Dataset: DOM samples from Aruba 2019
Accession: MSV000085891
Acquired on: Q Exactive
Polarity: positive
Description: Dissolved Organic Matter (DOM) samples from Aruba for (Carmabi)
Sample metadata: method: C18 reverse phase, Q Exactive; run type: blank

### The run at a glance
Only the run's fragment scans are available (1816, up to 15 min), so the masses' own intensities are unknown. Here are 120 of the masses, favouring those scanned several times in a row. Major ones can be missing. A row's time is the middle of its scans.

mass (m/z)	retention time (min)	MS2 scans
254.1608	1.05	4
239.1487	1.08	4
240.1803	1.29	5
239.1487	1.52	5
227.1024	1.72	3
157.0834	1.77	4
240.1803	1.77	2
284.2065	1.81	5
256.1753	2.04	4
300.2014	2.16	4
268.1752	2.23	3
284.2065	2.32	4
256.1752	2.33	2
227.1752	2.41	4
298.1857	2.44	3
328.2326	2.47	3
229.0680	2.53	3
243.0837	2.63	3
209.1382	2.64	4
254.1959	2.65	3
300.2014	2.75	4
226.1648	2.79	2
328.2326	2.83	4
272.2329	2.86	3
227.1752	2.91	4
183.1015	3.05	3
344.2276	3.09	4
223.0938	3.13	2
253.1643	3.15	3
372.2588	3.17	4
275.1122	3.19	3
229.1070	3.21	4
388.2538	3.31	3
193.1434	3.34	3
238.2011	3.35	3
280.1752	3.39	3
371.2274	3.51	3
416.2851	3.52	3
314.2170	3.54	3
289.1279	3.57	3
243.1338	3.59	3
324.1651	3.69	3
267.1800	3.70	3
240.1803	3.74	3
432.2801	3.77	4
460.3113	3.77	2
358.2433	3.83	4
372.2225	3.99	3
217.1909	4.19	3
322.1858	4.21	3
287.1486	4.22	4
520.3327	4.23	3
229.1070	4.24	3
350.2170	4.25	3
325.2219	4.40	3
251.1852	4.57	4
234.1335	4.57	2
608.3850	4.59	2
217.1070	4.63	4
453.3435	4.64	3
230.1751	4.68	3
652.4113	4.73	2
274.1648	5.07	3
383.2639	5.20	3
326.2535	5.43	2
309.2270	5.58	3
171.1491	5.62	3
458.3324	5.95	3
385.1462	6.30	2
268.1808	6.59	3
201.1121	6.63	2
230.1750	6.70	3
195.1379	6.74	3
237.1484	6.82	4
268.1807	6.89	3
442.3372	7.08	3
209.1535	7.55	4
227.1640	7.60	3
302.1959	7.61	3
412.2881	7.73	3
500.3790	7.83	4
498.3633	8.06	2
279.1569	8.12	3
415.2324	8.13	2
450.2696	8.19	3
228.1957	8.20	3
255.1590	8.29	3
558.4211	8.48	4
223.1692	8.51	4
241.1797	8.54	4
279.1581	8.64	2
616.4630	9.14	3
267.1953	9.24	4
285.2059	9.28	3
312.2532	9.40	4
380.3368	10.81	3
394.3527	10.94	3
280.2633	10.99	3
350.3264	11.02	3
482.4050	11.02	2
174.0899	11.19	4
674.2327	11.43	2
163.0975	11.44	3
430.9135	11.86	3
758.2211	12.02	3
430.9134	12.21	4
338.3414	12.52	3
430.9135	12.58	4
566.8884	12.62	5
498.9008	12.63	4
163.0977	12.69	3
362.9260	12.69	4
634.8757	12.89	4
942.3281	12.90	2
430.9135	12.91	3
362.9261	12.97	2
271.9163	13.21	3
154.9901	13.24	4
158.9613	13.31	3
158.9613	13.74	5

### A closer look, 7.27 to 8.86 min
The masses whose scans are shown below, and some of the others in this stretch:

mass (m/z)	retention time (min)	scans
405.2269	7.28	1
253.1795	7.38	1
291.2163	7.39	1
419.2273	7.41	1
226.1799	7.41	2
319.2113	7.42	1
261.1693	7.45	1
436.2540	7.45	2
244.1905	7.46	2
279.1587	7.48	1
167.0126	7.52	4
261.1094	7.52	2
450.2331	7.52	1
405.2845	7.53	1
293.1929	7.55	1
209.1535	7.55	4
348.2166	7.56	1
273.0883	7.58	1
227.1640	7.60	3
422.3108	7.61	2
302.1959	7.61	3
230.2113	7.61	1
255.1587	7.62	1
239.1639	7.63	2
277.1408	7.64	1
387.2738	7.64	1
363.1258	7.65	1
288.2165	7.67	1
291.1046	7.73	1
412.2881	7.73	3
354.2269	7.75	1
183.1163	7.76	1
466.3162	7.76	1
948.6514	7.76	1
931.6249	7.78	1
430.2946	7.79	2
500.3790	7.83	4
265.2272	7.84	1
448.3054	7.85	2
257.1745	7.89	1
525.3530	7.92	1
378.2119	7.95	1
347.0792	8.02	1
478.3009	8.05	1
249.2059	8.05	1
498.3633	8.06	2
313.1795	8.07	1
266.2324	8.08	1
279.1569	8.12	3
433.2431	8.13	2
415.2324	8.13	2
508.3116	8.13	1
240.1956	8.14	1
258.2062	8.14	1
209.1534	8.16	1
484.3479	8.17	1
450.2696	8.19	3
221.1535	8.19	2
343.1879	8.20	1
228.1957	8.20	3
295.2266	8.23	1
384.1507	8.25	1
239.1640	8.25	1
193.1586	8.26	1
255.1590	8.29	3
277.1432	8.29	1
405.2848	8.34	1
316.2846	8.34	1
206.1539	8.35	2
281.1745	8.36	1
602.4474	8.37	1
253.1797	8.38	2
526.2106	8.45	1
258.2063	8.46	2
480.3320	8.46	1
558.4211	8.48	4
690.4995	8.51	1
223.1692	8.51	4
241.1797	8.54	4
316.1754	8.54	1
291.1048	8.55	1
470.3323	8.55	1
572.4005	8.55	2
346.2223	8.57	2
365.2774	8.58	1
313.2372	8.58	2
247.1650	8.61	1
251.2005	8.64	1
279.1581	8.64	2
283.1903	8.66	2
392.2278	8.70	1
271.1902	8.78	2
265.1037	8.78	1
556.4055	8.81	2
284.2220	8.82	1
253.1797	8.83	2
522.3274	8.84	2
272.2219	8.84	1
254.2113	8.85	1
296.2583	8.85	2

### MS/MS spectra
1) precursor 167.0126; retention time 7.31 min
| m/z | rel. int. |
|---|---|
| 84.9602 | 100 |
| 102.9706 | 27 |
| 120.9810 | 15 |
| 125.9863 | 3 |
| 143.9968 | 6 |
Likely inorganic or metal-containing ion. (p = 0.80)

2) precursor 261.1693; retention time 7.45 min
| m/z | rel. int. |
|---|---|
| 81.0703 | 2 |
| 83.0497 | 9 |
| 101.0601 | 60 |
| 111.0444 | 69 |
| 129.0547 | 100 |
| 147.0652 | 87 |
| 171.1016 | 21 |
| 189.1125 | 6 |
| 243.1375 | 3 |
C13H25O5+; most likely C13H24O5 as [M+H]+. No structure assigned. (p = 0.99).
Peaks: 83.0497 C5H7O+; 101.0601 C5H9O2+; 111.0444 C6H7O2+; 129.0547 C6H9O3+; 147.0652 C6H11O4+; 171.1016 C9H15O3+ loss of C4H10O2; 189.1125 C9H17O4+ loss of C4H8O

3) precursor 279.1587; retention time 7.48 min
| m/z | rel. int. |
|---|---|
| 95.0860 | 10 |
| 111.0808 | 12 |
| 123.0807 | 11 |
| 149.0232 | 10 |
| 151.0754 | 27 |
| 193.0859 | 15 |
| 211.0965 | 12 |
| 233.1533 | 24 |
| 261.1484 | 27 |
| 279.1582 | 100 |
The ion is C16H23O4+. (p = 1.00).
Peaks: 95.0860 C7H11+; 111.0808 C7H11O+; 123.0807 C8H11O+; 149.0232 C8H5O3+; 151.0754 C9H11O2+; 193.0859 C11H13O3+ loss of C5H10O; 211.0965 C11H15O4+ loss of C5H8; 233.1533 C15H21O2+ loss of CH2O2; 261.1484 C16H21O3+ loss of H2O; 279.1582 C16H23O4+ (precursor)

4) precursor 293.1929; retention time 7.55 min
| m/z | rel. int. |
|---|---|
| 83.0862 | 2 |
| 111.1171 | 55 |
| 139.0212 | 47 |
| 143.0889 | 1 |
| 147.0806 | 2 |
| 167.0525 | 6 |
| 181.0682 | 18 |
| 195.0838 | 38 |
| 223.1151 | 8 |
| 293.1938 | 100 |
The ion is C18H29OS+. (p = 0.99).
Peaks: 111.1171 C8H15+; 139.0212 C7H7OS+; 167.0525 C9H11OS+; 181.0682 C10H13OS+; 195.0838 C11H15OS+ loss of C7H14; 223.1151 C13H19OS+ loss of C5H10; 293.1938 C18H29OS+ (precursor)

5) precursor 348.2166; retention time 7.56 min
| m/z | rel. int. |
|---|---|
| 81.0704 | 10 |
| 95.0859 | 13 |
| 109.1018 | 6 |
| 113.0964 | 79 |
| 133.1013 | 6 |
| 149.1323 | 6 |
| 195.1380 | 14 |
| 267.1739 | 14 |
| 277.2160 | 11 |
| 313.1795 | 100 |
C20H30NO4+; most likely C20H26O4 as [M+NH4]+. No structure assigned. (p = 0.92).
Peaks: 81.0704 C6H9+; 95.0859 C7H11+; 109.1018 C8H13+; 113.0964 C7H13O+; 133.1013 C10H13+; 149.1323 C11H17+; 195.1380 C12H19O2+; 267.1739 C19H23O+; 277.2160 C18H29O2+ loss of C2HNO2; 313.1795 C20H25O3+ loss of H2O + NH3

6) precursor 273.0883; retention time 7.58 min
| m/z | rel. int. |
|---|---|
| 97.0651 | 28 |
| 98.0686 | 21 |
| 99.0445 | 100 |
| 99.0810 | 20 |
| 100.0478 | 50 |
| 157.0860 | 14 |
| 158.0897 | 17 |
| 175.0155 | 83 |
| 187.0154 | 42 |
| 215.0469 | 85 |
Formula candidates: C12H18O5P+, score 0.48. By mass alone: 157.0860 C8H13O3+, 99.0810 C6H11O+, 99.0445 C5H7O2+, 97.0651 C6H9O+.

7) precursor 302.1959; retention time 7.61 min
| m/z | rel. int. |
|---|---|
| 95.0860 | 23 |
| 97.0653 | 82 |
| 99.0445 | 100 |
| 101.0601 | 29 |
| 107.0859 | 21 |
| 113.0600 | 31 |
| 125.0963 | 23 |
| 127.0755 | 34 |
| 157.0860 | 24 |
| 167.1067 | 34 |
The ion is C15H28NO5+. (p = 0.98).
Peaks: 95.0860 C7H11+; 97.0653 C6H9O+; 99.0445 C5H7O2+; 101.0601 C5H9O2+; 107.0859 C8H11+; 113.0600 C6H9O2+; 125.0963 C8H13O+; 127.0755 C7H11O2+; 157.0860 C8H13O3+; 167.1067 C10H15O2+

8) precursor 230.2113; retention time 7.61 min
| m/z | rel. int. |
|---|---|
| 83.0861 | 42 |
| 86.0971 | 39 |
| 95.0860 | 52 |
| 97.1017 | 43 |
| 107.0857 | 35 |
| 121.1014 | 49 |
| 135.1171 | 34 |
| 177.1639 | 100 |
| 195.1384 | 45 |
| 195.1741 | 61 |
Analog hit: delta-Tridecalactone | CCCCCCCCC1CCCC(=O)O1 | [M+H]+ | delta +17.0265 | +H3N. That gives C13H28NO2+. The scaffold is a hypothesis.
Peaks: 83.0861 C6H11+; 95.0860 C7H11+; 97.1017 C7H13+; 107.0857 C8H11+; 121.1014 C9H13+; 135.1171 C10H15+; 177.1639 C13H21+ loss of 2 H2O + NH3; 195.1741 C13H23O+ loss of H2O + NH3

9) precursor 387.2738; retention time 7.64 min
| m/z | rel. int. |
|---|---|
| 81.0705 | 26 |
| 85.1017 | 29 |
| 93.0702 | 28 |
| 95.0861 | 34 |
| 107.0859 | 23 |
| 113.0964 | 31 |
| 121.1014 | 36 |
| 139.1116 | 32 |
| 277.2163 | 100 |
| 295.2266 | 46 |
The ion is C21H39O6+. (p = 0.97).
Peaks: 81.0705 C6H9+; 85.1017 C6H13+; 93.0702 C7H9+; 95.0861 C7H11+; 107.0859 C8H11+; 113.0964 C7H13O+; 121.1014 C9H13+; 139.1116 C9H15O+; 277.2163 C18H29O2+; 295.2266 C18H31O3+ loss of C3H8O3

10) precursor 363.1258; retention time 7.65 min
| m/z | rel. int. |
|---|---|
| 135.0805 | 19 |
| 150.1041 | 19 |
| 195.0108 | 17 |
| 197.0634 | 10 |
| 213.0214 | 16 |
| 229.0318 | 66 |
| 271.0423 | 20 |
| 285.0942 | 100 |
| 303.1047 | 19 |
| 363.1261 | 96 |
Formula candidates: C19H23O5S+, score 0.54. Assuming C19H23O5S+: assigned ions: 303.1047 C17H19O3S+, 285.0942 C17H17O2S+, 229.0318 C13H9O2S+, 213.0214 C9H9O4S+, 197.0634 C10H13O2S+, 195.0108 C9H7O3S+, 135.0805 C9H11O+. Losses from the precursor: C2H4O2 to 303.1047.

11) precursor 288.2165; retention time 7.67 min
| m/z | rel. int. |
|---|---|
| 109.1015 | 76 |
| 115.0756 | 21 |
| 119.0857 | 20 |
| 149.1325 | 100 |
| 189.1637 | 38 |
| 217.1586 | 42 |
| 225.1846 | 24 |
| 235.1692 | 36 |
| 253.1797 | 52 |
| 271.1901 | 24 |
C15H30NO4+; most likely C15H26O4 as [M+NH4]+. No structure assigned. (p = 0.98).
Peaks: 109.1015 C8H13+; 115.0756 C6H11O2+; 119.0857 C9H11+; 149.1325 C11H17+; 189.1637 C14H21+; 217.1586 C15H21O+; 225.1846 C14H25O2+ loss of CH5NO2; 235.1692 C15H23O2+ loss of 2 H2O + NH3; 253.1797 C15H25O3+ loss of H2O + NH3; 271.1901 C15H27O4+ loss of NH3

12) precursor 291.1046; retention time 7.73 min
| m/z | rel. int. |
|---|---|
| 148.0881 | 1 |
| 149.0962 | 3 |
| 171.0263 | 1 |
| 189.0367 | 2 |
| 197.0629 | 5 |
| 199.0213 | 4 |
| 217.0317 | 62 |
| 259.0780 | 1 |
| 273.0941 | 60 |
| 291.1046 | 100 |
Ion formula probably C16H19O3S+. (p = 0.79).
Peaks: 149.0962 C10H13O+; 197.0629 C10H13O2S+ loss of C6H6O; 217.0317 C12H9O2S+ loss of C4H10O; 273.0941 C16H17O2S+ loss of H2O; 291.1046 C16H19O3S+ (precursor)

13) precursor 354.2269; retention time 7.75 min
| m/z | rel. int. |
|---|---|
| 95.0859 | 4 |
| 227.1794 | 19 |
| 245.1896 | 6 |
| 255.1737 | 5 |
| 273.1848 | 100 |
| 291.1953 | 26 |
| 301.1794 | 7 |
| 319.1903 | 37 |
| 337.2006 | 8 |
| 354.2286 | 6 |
The ion is C19H32NO5+. (p = 1.00).
Peaks: 95.0859 C7H11+; 227.1794 C17H23+; 245.1896 C17H25O+; 273.1848 C18H25O2+; 291.1953 C18H27O3+ loss of CH5NO2; 319.1903 C19H27O4+ loss of H2O + NH3; 337.2006 C19H29O5+ loss of NH3; 354.2286 C19H32NO5+ (precursor)

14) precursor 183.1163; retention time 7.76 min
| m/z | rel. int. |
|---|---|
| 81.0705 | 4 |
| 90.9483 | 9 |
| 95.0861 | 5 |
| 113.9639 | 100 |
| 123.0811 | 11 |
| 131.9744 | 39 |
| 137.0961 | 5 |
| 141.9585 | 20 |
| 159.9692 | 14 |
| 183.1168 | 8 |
Ion formula probably C14H15+. Possibly formed in the source. Much of the strong signal is not assigned to this ion.

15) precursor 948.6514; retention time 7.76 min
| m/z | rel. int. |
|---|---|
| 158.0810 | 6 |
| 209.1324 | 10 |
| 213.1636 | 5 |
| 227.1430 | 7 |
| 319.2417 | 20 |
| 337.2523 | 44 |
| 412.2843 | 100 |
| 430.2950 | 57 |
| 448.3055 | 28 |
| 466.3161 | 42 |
[2M+NH4]+ of C26H43NO6; best candidate, uncertain: glycocholic acid, CC(CCC(=O)NCC(=O)O)C1CCC2C3C(O)CC4CC(O)CCC4(C)C3CC(O)C12C. (p = 0.68). Class: Steroids and steroid derivatives. Another ion of the same compound would help confirm this.
Peaks: 158.0810 C7H12NO3+; 209.1324 C16H17+; 213.1636 C16H21+; 227.1430 C16H19O+; 319.2417 C24H31+; 412.2843 C26H38NO3+; 430.2950 C26H40NO4+; 448.3055 C26H42NO5+; 466.3161 C26H44NO6+

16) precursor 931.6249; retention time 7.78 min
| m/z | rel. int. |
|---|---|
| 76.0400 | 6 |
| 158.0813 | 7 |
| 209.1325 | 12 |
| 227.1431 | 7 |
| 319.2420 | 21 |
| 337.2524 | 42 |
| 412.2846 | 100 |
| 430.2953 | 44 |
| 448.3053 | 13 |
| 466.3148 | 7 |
Elutes with scan 15, and together they fit one molecule, C26H43NO6, as [2M+NH4]+ there and [2M+H]+ here. So this ion is probably C52H87N2O12+.
Peaks: 76.0400 C2H6NO2+; 158.0813 C7H12NO3+; 209.1325 C16H17+; 227.1431 C16H19O+; 319.2420 C24H31+; 337.2524 C24H33O+; 412.2846 C26H38NO3+; 430.2953 C26H40NO4+; 448.3053 C26H42NO5+

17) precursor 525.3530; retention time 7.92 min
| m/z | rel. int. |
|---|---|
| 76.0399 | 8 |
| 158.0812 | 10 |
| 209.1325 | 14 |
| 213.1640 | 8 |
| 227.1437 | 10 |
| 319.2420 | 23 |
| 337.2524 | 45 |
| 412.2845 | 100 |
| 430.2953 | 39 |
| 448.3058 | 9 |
C28H49N2O7+; most likely C28H45NO7 as [M+NH4]+. No structure assigned. (p = 0.96).
Peaks: 76.0399 C2H6NO2+; 158.0812 C7H12NO3+; 209.1325 C16H17+; 213.1640 C16H21+; 227.1437 C16H19O+; 412.2845 C26H38NO3+; 430.2953 C26H40NO4+; 448.3058 C26H42NO5+ loss of C2H7NO2

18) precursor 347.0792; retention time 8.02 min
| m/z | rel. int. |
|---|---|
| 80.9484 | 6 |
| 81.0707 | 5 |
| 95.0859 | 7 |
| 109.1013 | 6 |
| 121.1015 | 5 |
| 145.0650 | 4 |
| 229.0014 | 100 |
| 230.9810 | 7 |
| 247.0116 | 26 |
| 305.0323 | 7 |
By mass alone: 109.1013 C8H13+, 95.0859 C7H11+.

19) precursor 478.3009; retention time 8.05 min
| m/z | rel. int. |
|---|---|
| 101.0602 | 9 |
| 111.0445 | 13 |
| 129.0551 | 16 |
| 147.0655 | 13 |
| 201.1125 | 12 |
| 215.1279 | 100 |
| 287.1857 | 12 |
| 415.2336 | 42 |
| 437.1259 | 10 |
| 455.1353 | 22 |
C23H44NO9+; most likely C23H40O9 as [M+NH4]+. No structure assigned. (p = 0.95).
Peaks: 101.0602 C5H9O2+; 111.0445 C6H7O2+; 129.0551 C6H9O3+; 147.0655 C6H11O4+; 201.1125 C10H17O4+; 215.1279 C11H19O4+; 287.1857 C15H27O5+; 415.2336 C21H35O8+

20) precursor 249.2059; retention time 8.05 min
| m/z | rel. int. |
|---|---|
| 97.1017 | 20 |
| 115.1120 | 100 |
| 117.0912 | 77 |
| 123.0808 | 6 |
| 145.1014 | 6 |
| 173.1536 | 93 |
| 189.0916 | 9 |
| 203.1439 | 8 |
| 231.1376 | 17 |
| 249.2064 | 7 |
C13H29O4+; most likely C13H28O4 as [M+H]+. No structure assigned. (p = 0.98).
Peaks: 97.1017 C7H13+; 115.1120 C7H15O+; 117.0912 C6H13O2+; 123.0808 C8H11O+; 173.1536 C10H21O2+ loss of C3H8O2; 249.2064 C13H29O4+ (precursor)

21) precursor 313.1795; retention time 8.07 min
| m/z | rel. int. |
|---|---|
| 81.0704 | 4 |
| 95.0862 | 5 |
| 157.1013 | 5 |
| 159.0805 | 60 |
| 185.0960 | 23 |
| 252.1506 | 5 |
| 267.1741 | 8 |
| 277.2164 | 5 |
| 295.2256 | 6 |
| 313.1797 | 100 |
The ion is C20H25O3+. (p = 0.99).
Peaks: 81.0704 C6H9+; 95.0862 C7H11+; 157.1013 C12H13+; 159.0805 C11H11O+; 185.0960 C13H13O+; 267.1741 C19H23O+ loss of CH2O2; 313.1797 C20H25O3+ (precursor)

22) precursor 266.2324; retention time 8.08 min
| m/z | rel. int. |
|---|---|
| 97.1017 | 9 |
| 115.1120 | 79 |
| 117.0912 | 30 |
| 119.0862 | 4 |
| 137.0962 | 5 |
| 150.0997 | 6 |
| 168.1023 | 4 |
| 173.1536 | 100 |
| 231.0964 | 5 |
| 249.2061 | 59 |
Elutes with scan 20, and together they fit one molecule, C13H28O4, as [M+H]+ there and [M+NH4]+ here. [M+NH4]+ of C13H28O4; best candidate, uncertain: Tri(propylene glycol) butyl ether, CCCCOCC(C)OCC(C)OCC(C)O. (p = 0.70).
Chance of each structure for C13H28O4 [M+NH4]+: Tri(propylene glycol) butyl ether, CCCCOCC(C)OCC(C)OCC(C)O (0.70); 3-[3-(3-butoxypropoxy)propoxy]propan-1-ol, CCCCOCCCOCCCOCCCO (0.08); not listed (0.22)
Peaks: 97.1017 C7H13+; 115.1120 C7H15O+; 117.0912 C6H13O2+; 119.0862 C9H11+; 137.0962 C9H13O+; 173.1536 C10H21O2+; 249.2061 C13H29O4+ loss of NH3

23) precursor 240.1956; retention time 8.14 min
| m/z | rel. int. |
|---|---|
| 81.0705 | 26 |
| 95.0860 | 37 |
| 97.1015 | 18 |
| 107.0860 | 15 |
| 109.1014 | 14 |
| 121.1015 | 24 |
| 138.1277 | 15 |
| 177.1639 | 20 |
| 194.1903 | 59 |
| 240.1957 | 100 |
The ion is C14H26NO2+. (p = 1.00).
Peaks: 81.0705 C6H9+; 95.0860 C7H11+; 97.1015 C7H13+; 107.0860 C8H11+; 109.1014 C8H13+; 121.1015 C9H13+; 138.1277 C9H16N+; 177.1639 C13H21+ loss of CH5NO2; 194.1903 C13H24N+ loss of CH2O2; 240.1957 C14H26NO2+ (precursor)

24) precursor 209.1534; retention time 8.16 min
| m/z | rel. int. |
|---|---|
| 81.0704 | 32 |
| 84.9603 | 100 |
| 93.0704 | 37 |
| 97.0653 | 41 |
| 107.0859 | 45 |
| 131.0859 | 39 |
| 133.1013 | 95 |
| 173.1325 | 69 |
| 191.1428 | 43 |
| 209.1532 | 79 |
The ion is C13H21O2+. (p = 1.00).
Peaks: 81.0704 C6H9+; 93.0704 C7H9+; 97.0653 C6H9O+; 107.0859 C8H11+; 131.0859 C10H11+; 133.1013 C10H13+ loss of C3H8O2; 173.1325 C13H17+ loss of 2 H2O; 191.1428 C13H19O+ loss of H2O; 209.1532 C13H21O2+ (precursor)

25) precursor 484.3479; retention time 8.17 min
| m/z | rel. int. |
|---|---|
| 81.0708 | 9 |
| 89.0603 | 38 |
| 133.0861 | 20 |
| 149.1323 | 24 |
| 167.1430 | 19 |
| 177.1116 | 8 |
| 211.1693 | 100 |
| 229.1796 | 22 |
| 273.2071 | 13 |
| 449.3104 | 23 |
C23H50NO9+; most likely C23H46O9 as [M+NH4]+. No structure assigned. (p = 0.98).
Peaks: 81.0708 C6H9+; 89.0603 C4H9O2+; 133.0861 C6H13O3+; 149.1323 C11H17+; 167.1430 C11H19O+; 177.1116 C8H17O4+; 211.1693 C13H23O2+; 229.1796 C13H25O3+; 449.3104 C23H45O8+ loss of H2O + NH3

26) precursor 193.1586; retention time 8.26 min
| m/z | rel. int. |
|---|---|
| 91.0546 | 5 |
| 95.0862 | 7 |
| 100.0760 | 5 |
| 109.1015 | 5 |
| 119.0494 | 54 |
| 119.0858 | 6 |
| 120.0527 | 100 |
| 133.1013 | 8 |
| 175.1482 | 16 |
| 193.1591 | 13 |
The ion is C13H21O+. Possibly formed in the source. Much of the strong signal is not assigned to this ion.

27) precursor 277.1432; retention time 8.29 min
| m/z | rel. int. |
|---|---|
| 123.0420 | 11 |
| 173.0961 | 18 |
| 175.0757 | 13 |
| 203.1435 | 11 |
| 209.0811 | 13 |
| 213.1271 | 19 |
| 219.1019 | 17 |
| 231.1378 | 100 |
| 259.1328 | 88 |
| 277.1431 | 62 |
The ion is C16H21O4+. (p = 1.00).
Peaks: 173.0961 C12H13O+; 175.0757 C11H11O2+; 203.1435 C14H19O+ loss of C2H2O3; 209.0811 C11H13O4+ loss of C5H8; 213.1271 C15H17O+ loss of CH2O2 + H2O; 219.1019 C13H15O3+ loss of C3H6O; 231.1378 C15H19O2+ loss of CH2O2; 259.1328 C16H19O3+ loss of H2O; 277.1431 C16H21O4+ (precursor)

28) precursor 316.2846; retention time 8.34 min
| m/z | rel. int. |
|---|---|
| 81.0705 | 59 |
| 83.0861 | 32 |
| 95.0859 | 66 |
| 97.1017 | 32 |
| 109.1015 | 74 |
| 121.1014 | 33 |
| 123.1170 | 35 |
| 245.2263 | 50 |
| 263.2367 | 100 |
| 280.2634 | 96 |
C18H38NO3+; most likely C18H37NO3 as [M+H]+. No structure assigned. (p = 0.95).
Peaks: 81.0705 C6H9+; 83.0861 C6H11+; 95.0859 C7H11+; 97.1017 C7H13+; 109.1015 C8H13+; 121.1014 C9H13+; 123.1170 C9H15+; 245.2263 C18H29+; 263.2367 C18H31O+ loss of 2 H2O + NH3; 280.2634 C18H34NO+ loss of 2 H2O

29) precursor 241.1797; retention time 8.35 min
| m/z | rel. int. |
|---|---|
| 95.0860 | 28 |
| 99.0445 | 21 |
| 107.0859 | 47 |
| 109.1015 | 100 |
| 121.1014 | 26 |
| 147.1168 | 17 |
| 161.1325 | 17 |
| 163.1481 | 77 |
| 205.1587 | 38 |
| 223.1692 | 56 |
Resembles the [M+H]+ spectrum of 7-methylidene-10-oxo-4-propan-2-ylundec-5-enoic acid (C=C(C=CC(CCC(=O)O)C(C)C)CCC(C)=O, m/z 253.1798); the precursor differs by -C. Ion C14H25O3+, neutral C14H24O3. The link is tentative.
Peaks: 95.0860 C7H11+; 99.0445 C5H7O2+; 107.0859 C8H11+; 109.1015 C8H13+; 121.1014 C9H13+; 147.1168 C11H15+; 161.1325 C12H17+; 163.1481 C12H19+ loss of C2H6O3; 205.1587 C14H21O+ loss of 2 H2O; 223.1692 C14H23O2+ loss of H2O

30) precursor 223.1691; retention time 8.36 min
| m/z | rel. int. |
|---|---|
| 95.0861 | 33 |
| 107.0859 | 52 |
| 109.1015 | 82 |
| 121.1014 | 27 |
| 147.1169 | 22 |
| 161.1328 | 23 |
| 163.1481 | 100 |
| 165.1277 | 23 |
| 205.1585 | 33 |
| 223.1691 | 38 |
Appears at about the same time as scan 29, and the two masses fit one molecule, C14H24O3, as [M+H]+ there and [M+H-H2O]+ here. The ion is then C14H23O2+.
Peaks: 95.0861 C7H11+; 107.0859 C8H11+; 109.1015 C8H13+; 121.1014 C9H13+; 147.1169 C11H15+ loss of C3H8O2; 161.1328 C12H17+ loss of C2H6O2; 163.1481 C12H19+ loss of C2H4O2; 165.1277 C11H17O+ loss of C3H6O; 205.1585 C14H21O+ loss of H2O; 223.1691 C14H23O2+ (precursor)

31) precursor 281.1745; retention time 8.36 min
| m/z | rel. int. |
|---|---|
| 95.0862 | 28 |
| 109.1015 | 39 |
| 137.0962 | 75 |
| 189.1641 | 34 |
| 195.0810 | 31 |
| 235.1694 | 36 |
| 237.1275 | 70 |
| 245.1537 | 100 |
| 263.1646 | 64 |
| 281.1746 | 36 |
The ion is C16H25O4+. (p = 1.00).
Peaks: 95.0862 C7H11+; 109.1015 C8H13+; 137.0962 C9H13O+; 189.1641 C14H21+ loss of C2H4O4; 235.1694 C15H23O2+ loss of CH2O2; 245.1537 C16H21O2+ loss of 2 H2O; 263.1646 C16H23O3+ loss of H2O; 281.1746 C16H25O4+ (precursor)

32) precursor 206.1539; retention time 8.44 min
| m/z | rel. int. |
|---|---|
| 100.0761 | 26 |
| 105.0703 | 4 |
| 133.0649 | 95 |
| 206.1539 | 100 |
C13H20NO+; most likely C13H19NO as [M+H]+. No structure assigned. (p = 0.99). Class: Benzene and substituted derivatives.
Peaks: 100.0761 C5H10NO+; 105.0703 C8H9+; 133.0649 C9H9O+ loss of C4H11N; 206.1539 C13H20NO+ (precursor)

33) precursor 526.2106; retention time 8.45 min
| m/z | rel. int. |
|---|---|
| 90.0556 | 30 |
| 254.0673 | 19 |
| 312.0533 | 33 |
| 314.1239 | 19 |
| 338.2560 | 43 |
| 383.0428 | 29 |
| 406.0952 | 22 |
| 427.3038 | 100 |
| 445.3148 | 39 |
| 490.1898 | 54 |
Losses from the precursor: 2 H2O to 490.1898. By mass alone: 90.0556 C3H8NO2+.

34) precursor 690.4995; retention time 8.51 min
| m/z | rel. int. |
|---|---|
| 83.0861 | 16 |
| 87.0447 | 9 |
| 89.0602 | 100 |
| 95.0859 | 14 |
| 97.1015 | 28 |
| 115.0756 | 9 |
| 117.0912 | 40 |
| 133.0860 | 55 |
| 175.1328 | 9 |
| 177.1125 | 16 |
C33H72NO13+; most likely C33H68O13 as [M+NH4]+. No structure assigned. (p = 0.93).
Chance of each structure for C33H68O13 [M+NH4]+: OCCCCCCCCCCCOCCOCCOCCOCCOCCOCCOCCOCCOCCOCCOCCO (in silico) (0.11); not listed (0.89)
Peaks: 83.0861 C6H11+; 87.0447 C4H7O2+; 89.0602 C4H9O2+; 95.0859 C7H11+; 97.1015 C7H13+; 115.0756 C6H11O2+; 117.0912 C6H13O2+; 133.0860 C6H13O3+; 175.1328 C9H19O3+; 177.1125 C8H17O4+

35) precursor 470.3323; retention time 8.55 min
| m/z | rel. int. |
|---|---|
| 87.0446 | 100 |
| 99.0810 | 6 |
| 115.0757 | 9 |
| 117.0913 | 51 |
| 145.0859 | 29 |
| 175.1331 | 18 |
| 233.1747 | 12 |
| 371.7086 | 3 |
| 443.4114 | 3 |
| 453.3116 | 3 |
C22H48NO9+; most likely C22H44O9 as [M+NH4]+. No structure assigned. (p = 0.97).
Peaks: 87.0446 C4H7O2+; 99.0810 C6H11O+; 115.0757 C6H11O2+; 117.0913 C6H13O2+; 145.0859 C7H13O3+; 175.1331 C9H19O3+; 233.1747 C12H25O4+

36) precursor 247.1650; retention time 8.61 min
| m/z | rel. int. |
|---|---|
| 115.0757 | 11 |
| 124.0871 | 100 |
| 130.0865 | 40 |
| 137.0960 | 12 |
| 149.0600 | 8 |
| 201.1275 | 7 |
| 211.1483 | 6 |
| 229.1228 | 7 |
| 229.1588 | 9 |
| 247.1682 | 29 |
Ion formula probably C11H23N2O4+.

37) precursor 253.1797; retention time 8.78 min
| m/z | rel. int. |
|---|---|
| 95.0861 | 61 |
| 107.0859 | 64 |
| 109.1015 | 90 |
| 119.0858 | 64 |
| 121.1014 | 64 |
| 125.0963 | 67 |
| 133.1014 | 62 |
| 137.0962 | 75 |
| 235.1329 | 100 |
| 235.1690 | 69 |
C15H25O3+; most likely C15H24O3 as [M+H]+. No structure assigned. (p = 0.84).
Peaks: 95.0861 C7H11+; 107.0859 C8H11+; 109.1015 C8H13+; 119.0858 C9H11+; 121.1014 C9H13+; 125.0963 C8H13O+; 133.1014 C10H13+; 137.0962 C9H13O+; 235.1690 C15H23O2+ loss of H2O

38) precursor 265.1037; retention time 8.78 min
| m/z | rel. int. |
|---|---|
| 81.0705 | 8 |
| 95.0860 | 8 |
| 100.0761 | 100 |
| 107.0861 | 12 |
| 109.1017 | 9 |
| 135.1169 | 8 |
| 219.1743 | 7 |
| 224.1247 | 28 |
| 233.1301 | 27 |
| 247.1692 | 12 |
Formula candidates: C10H21N2O2S2+, score 0.28. By mass alone: 135.1169 C10H15+, 109.1017 C8H13+, 107.0861 C8H11+, 100.0761 C5H10NO+, 95.0860 C7H11+, 81.0705 C6H9+.

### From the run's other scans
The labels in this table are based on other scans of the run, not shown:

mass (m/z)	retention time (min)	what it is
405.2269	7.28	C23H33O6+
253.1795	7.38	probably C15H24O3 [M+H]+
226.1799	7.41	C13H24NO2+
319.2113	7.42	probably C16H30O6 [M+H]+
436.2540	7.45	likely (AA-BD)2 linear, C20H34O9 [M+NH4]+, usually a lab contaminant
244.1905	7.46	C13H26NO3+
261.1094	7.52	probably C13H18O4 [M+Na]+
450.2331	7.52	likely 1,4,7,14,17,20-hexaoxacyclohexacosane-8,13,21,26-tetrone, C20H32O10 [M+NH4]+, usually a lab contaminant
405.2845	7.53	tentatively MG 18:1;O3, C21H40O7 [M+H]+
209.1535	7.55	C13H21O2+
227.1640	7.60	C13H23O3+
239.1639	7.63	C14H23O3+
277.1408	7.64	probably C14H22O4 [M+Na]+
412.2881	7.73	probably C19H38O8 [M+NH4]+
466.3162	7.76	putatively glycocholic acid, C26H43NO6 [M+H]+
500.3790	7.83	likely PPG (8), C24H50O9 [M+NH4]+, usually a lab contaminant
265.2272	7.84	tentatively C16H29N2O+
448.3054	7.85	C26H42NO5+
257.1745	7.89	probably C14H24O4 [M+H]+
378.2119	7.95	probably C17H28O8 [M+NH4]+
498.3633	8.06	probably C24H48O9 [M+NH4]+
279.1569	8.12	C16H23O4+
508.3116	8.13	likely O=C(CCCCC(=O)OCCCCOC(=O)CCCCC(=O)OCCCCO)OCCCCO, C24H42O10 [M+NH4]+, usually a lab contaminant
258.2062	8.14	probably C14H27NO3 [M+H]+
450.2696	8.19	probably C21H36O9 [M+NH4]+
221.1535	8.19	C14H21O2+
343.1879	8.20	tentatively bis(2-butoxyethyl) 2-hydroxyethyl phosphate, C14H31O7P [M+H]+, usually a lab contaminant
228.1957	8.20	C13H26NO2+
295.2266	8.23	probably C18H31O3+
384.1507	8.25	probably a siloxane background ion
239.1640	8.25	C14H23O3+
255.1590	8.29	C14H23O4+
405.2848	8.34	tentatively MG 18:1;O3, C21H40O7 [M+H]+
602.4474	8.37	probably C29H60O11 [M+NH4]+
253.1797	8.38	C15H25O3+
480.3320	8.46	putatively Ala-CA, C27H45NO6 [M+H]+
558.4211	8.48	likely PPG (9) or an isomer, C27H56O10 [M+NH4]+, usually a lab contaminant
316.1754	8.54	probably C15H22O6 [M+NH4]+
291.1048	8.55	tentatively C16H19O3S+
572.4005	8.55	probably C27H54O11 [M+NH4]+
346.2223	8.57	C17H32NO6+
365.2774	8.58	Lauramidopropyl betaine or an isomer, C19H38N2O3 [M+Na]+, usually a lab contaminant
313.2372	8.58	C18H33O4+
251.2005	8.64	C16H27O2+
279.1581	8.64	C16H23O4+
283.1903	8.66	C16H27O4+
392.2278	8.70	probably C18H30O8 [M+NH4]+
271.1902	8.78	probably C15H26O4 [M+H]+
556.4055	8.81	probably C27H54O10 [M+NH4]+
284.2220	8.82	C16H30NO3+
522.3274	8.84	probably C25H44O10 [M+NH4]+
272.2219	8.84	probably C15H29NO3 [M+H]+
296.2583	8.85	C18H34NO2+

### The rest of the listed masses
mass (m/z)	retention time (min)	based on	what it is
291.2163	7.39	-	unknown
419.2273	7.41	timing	probably [M+H]+ of the molecule that gives 436.2540 (likely (AA-BD)2 linear), usually a lab contaminant
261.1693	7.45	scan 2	probably C13H24O5 [M+H]+
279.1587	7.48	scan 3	C16H23O4+
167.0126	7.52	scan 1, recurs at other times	probably an inorganic or metal-containing ion (perhaps background, or a peak's tail)
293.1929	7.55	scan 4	C18H29OS+
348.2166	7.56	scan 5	probably C20H26O4 [M+NH4]+
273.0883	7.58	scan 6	unknown
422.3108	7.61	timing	probably [M+NH4]+ of the molecule that gives 405.2845 (tentatively MG 18:1;O3)
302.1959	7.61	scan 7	C15H28NO5+
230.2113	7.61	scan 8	C13H28NO2+
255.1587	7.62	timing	probably [M+H]+ of the molecule that gives 277.1408 (C14H22O4)
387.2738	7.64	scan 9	C21H39O6+
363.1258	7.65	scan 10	unknown
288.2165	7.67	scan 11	probably C15H26O4 [M+NH4]+
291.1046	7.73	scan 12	tentatively C16H19O3S+
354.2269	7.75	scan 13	C19H32NO5+
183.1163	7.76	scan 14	tentatively C14H15+ (the spectrum may be mixed)
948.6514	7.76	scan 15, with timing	probably [2M+NH4]+ of the molecule that gives 466.3162 (putatively glycocholic acid)
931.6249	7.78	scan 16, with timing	probably [2M+H]+ of the molecule that gives 466.3162 (putatively glycocholic acid)
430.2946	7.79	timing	probably [M+H-2H2O]+ of the molecule that gives 466.3162 (putatively glycocholic acid)
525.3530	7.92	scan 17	probably C28H45NO7 [M+NH4]+
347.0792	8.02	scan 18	unknown
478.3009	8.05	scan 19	probably C23H40O9 [M+NH4]+
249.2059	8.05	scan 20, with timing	probably [M+H]+ of the molecule that gives 266.2324 (tentatively Tri(propylene glycol) butyl ether), usually a lab contaminant
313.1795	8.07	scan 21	C20H25O3+
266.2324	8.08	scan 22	tentatively Tri(propylene glycol) butyl ether, C13H28O4 [M+NH4]+, usually a lab contaminant
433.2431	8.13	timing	probably [M+H]+ of the molecule that gives 450.2696 (C21H36O9)
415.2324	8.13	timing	probably [M+H-H2O]+ of the molecule that gives 450.2696 (C21H36O9)
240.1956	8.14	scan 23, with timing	probably [M+H-H2O]+ of the molecule that gives 258.2062 (C14H27NO3)
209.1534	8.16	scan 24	C13H21O2+
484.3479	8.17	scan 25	probably C23H46O9 [M+NH4]+
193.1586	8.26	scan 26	probably C13H21O+ (the spectrum may be mixed)
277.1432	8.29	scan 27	C16H21O4+
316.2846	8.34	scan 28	probably C18H37NO3 [M+H]+
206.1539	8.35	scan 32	probably C13H19NO [M+H]+
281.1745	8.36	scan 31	C16H25O4+
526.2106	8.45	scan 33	unknown
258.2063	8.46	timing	probably [M+NH4]+ of the molecule that gives 241.1797 (C14H24O3)
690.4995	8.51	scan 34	probably C33H68O13 [M+NH4]+
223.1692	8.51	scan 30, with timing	probably [M+H-H2O]+ of the molecule that gives 241.1797 (C14H24O3)
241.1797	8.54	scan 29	probably C14H24O3 [M+H]+
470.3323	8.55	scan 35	probably C22H44O9 [M+NH4]+
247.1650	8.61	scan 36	tentatively C11H23N2O4+
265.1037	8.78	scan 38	unknown
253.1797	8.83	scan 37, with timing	probably [M+H-H2O]+ of the molecule that gives 271.1902 (C15H26O4)
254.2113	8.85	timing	probably [M+H-H2O]+ of the molecule that gives 272.2219 (C15H29NO3)

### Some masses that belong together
- At 7.45 min, 2 masses probably come from one molecule, likely (AA-BD)2 linear (C20H34O9), usually a lab contaminant: 436.2540 [M+NH4]+ and 419.2273 [M+H]+.
- At 7.53 min, 2 masses probably come from one molecule, tentatively MG 18:1;O3 (C21H40O7): 405.2845 [M+H]+ and 422.3108 [M+NH4]+.
- At 7.64 min, 2 masses probably come from one molecule, C14H22O4: 277.1408 [M+Na]+ and 255.1587 [M+H]+.
- At 7.76 min, 4 masses probably come from one molecule, putatively glycocholic acid (C26H43NO6): 466.3162 [M+H]+, 430.2946 [M+H-2H2O]+, 931.6249 [2M+H]+ and 948.6514 [2M+NH4]+.
- At 8.08 min, 2 masses probably come from one molecule, tentatively Tri(propylene glycol) butyl ether (C13H28O4), usually a lab contaminant: 266.2324 [M+NH4]+ and 249.2059 [M+H]+.
- At 8.14 min, 2 masses probably come from one molecule, C14H27NO3: 258.2062 [M+H]+ and 240.1956 [M+H-H2O]+.
- At 8.19 min, 3 masses probably come from one molecule, C21H36O9: 450.2696 [M+NH4]+, 433.2431 [M+H]+ and 415.2324 [M+H-H2O]+.
- At 8.54 min, 3 masses probably come from one molecule, C14H24O3: 241.1797 [M+H]+, 258.2063 [M+NH4]+ and 223.1692 [M+H-H2O]+.
- At 8.78 min, 2 masses probably come from one molecule, C15H26O4: 271.1902 [M+H]+ and 253.1797 [M+H-H2O]+.
- At 8.84 min, 2 masses probably come from one molecule, C15H29NO3: 272.2219 [M+H]+ and 254.2113 [M+H-H2O]+.